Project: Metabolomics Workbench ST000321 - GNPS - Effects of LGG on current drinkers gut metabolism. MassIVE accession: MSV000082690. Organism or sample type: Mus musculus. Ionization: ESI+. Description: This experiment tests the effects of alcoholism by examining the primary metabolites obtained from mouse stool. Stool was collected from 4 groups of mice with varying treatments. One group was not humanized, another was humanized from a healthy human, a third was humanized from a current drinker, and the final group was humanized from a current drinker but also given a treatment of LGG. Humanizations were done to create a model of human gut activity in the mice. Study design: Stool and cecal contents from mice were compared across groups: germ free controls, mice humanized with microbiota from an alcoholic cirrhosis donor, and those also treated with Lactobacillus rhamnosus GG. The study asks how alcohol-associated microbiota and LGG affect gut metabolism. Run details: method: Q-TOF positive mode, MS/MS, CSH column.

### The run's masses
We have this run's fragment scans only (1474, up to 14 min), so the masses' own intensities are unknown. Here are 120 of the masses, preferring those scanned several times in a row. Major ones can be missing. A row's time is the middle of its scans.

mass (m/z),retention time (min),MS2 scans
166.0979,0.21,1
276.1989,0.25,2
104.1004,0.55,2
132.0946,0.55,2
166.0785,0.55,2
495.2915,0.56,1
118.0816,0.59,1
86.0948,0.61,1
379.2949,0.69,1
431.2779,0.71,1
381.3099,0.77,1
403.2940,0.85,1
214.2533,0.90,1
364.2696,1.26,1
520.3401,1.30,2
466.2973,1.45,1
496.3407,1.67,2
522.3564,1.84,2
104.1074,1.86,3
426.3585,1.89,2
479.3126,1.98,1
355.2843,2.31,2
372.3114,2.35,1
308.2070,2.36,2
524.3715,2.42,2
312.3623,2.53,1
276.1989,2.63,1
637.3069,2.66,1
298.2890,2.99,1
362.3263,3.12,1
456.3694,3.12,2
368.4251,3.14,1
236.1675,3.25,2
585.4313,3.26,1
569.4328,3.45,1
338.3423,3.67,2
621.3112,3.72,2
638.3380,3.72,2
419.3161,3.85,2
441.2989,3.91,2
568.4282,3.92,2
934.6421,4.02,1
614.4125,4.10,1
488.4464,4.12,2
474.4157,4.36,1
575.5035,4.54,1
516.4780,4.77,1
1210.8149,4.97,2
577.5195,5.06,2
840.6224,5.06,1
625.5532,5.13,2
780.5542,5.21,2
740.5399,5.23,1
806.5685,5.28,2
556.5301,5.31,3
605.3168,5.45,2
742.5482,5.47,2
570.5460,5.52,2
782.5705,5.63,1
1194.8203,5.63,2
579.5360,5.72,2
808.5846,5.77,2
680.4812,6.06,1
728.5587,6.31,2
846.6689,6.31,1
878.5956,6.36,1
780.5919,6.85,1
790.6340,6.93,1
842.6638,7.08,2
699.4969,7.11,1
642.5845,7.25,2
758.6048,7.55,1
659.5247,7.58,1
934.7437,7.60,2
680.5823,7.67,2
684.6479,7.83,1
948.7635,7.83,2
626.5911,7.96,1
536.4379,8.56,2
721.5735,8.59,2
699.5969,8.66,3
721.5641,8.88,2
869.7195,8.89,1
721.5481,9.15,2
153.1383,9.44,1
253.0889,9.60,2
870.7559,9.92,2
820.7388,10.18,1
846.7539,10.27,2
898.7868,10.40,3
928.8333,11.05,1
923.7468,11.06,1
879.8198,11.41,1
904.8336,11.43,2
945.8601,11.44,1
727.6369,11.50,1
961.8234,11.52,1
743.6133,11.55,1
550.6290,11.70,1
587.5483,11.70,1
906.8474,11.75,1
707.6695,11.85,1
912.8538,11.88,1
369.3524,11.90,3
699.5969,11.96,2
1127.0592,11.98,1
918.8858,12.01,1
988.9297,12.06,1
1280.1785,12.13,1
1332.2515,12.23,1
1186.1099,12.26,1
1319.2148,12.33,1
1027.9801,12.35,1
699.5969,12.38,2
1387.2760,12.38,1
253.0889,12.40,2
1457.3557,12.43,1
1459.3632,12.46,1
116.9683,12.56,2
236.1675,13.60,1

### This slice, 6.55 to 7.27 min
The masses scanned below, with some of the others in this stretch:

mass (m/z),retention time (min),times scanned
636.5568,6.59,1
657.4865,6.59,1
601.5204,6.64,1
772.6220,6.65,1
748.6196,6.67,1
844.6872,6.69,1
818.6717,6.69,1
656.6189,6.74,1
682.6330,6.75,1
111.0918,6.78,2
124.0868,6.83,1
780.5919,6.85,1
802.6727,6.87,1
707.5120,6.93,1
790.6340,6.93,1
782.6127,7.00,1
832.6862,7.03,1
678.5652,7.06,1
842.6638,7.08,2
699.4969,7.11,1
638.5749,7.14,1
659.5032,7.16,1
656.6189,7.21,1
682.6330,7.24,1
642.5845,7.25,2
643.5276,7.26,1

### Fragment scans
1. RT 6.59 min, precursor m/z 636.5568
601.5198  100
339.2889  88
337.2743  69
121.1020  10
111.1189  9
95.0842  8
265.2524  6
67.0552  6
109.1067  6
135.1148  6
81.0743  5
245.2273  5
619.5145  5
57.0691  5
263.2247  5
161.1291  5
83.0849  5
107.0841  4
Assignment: Fragments: 601.5198 C39H69O4+, 339.2889 C21H39O3+, 337.2743 C21H37O3+, 265.2524 C18H33O+. Lipid: DG 18:1_18:2 (C39H70O5, [M+NH4]+). Chain lengths come from the fragments; sn-positions and double-bond positions are open.

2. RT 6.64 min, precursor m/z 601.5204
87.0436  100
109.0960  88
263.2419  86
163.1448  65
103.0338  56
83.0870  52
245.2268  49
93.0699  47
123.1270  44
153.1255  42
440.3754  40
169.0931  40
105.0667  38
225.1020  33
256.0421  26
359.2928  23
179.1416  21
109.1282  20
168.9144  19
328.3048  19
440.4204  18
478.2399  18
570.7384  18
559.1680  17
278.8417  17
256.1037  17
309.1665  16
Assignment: Assigned ions: 245.2268 C18H29+, 93.0699 C7H9+, 87.0436 C4H7O2+. Best ion formula, uncertain: C39H69O4+.

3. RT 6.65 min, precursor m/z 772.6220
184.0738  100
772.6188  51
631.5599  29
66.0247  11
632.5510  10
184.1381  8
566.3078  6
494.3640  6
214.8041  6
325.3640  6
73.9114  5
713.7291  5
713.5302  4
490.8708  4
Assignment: Lipid: PC O-36:2 (C44H86NO7P, [M+H]+). Sum composition; the individual chains are not resolved.

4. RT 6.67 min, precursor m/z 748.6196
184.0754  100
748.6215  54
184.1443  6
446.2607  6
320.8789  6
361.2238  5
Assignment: Probably PC O-34:0, C42H86NO7P, as [M+H]+. Estimated probability 0.74.

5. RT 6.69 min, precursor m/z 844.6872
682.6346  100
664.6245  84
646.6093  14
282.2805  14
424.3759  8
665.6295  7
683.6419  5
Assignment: Fragment formulas: 682.6346 C42H84NO5+, 664.6245 C42H82NO4+, 646.6093 C42H80NO3+, 424.3759 C26H50NO3+. Likely formula C48H93NO10 ([M+H]+, ion C48H94NO10+). Estimated probability 0.96. Likely class: Sphingolipids.

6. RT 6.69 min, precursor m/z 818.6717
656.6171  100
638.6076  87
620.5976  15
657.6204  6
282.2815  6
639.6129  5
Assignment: Fragment formulas: 656.6171 C40H82NO5+, 638.6076 C40H80NO4+, 620.5976 C40H78NO3+. Likely formula C46H91NO10 ([M+H]+, ion C46H92NO10+). Estimated probability 0.99.

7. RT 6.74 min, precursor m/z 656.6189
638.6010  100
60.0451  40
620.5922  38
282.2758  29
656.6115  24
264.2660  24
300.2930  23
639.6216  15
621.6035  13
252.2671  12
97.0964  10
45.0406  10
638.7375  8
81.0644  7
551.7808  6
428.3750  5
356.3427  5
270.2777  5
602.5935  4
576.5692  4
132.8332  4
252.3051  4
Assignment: Fragments: 576.5692 C38H74NO2+, 270.2777 C17H36NO+, 252.2671 C17H34N+, 60.0451 C2H6NO+. Best ion formula, uncertain: C40H82NO5+.

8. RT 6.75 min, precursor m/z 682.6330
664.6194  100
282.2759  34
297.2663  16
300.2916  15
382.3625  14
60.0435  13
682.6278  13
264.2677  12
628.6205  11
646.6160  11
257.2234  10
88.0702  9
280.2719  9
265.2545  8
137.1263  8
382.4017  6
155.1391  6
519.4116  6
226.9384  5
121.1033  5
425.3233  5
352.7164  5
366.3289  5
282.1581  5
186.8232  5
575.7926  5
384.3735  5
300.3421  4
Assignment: Peaks explained: 664.6194 C42H82NO4+, 60.0435 C2H6NO+. Probably Cer 42:1;O4, C42H83NO5, as [M+H]+. Estimated probability 0.74.

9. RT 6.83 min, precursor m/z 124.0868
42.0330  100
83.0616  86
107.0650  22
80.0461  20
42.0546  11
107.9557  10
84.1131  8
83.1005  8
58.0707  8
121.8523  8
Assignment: Ion formula C6H10N3+; adduct and structure open. This scan alone may not settle the call.

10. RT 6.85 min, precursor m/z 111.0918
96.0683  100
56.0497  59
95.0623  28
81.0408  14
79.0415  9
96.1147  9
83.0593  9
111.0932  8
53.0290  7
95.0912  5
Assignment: Fragments: 83.0593 C4H7N2+, 56.0497 C3H6N+. Ion formula C6H11N2+; adduct and structure open. Estimated probability 1.00. Likely class: Azoles.

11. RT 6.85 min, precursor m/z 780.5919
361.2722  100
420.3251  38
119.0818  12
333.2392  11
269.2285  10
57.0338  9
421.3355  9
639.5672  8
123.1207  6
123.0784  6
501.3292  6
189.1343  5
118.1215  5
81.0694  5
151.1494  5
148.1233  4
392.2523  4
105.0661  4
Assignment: Fragment formulas: 639.5672 C43H75O3+, 420.3251 C29H42NO+, 361.2722 C23H37O3+, 57.0338 C3H5O+. Likely formula C45H82NO7P ([M+H]+, ion C45H83NO7P+). Estimated probability 0.94. Likely class: Glycerophospholipids.

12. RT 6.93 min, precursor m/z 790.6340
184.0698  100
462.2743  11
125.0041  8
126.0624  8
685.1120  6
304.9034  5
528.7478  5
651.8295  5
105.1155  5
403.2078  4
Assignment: Ion formula C44H89NO8P+; adduct and structure open.

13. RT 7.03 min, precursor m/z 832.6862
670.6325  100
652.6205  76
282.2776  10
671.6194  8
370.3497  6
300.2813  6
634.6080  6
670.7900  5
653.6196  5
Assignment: Fragments: 670.6325 C41H84NO5+, 653.6196 C45H81O2+, 652.6205 C41H82NO4+, 282.2776 C18H36NO+. Likely formula C47H93NO10 ([M+H]+, ion C47H94NO10+). Estimated probability 0.99. Likely class: Sphingolipids.

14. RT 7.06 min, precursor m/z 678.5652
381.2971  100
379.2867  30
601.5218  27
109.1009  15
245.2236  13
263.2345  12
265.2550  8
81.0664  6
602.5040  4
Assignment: Best ion formula, uncertain: C41H76NO6+. This scan alone may not settle the call.

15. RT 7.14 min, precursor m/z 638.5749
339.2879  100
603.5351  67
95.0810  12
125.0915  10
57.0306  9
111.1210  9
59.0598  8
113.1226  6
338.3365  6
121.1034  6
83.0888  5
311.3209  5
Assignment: Fragment formulas: 603.5351 C39H71O4+, 339.2879 C21H39O3+. diacylglycerol; DG 18:1_18:1; C39H72O5; [M+NH4]+. Double-bond positions are not determined.

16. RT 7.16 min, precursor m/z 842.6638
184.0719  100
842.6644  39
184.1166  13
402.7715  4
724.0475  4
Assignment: [M+H]+ of PC 40:2, C48H92NO8P (rule-based lipid annotation).

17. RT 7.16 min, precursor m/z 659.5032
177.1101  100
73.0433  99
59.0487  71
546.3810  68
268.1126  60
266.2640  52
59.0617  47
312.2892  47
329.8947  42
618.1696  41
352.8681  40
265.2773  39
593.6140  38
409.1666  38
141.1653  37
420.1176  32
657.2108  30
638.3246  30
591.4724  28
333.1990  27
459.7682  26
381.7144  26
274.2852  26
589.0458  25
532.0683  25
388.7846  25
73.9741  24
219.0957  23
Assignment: Appears at about the same time as scan 15, and together they fit one molecule, C39H72O5, as [M+NH4]+ there and [M+K]+ here. That would make the ion C39H72KO5+.

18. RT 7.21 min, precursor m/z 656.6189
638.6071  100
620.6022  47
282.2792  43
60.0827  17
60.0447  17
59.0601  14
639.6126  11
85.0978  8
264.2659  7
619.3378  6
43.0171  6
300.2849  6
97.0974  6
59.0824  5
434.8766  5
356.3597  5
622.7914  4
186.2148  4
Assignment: Assigned ions: 638.6071 C40H80NO4+, 282.2792 C18H36NO+. Probably Cer 40:0;O4, C40H81NO5, as [M+H]+. Estimated probability 0.74.

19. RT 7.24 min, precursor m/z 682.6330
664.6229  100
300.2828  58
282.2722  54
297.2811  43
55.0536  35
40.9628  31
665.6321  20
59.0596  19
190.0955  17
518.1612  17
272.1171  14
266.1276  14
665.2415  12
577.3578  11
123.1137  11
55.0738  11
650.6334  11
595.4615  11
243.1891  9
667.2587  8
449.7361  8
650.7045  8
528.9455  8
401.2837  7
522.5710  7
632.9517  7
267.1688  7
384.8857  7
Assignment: Fragment formulas: 664.6229 C42H82NO4+, 55.0536 C4H7+. Likely formula C42H83NO5 ([M+H]+, ion C42H84NO5+).

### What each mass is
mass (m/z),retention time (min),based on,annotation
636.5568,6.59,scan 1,"DG 18:1_18:2, C39H70O5 [M+NH4]+"
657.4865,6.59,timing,probably [M+K]+ of the molecule that gives 636.5568 (DG 18:1_18:2)
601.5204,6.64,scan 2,tentatively C39H69O4+
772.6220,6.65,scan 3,"PC O-36:2, C44H86NO7P [M+H]+"
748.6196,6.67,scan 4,"likely PC O-34:0, C42H86NO7P [M+H]+"
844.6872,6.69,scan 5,probably C48H93NO10 [M+H]+
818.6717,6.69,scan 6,probably C46H91NO10 [M+H]+
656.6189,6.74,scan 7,tentatively C40H82NO5+
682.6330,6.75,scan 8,"likely Cer 42:1;O4, C42H83NO5 [M+H]+"
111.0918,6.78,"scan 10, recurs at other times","C6H11N2+ (perhaps background, or a peak's tail)"
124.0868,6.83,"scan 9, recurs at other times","probably C6H10N3+ (perhaps background, or a peak's tail)"
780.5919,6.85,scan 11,probably C45H82NO7P [M+H]+
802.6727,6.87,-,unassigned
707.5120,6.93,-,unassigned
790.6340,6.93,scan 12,probably C44H89NO8P+
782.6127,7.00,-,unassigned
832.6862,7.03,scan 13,probably C47H93NO10 [M+H]+
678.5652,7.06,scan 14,tentatively C41H76NO6+
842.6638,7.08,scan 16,"PC 40:2, C48H92NO8P [M+H]+"
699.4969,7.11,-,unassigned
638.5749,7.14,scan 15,"DG 18:1_18:1, C39H72O5 [M+NH4]+"
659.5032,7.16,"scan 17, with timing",probably [M+K]+ of the molecule that gives 638.5749 (DG 18:1_18:1)
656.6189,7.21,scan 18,"likely Cer 40:0;O4, C40H81NO5 [M+H]+"
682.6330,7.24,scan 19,probably C42H83NO5 [M+H]+
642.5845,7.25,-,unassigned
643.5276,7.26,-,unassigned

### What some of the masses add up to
- At 6.59 min, 2 masses probably come from one molecule, DG 18:1_18:2 (C39H70O5): 636.5568 [M+NH4]+ and 657.4865 [M+K]+.
- At 7.14 min, 2 masses probably come from one molecule, DG 18:1_18:1 (C39H72O5): 638.5749 [M+NH4]+ and 659.5032 [M+K]+.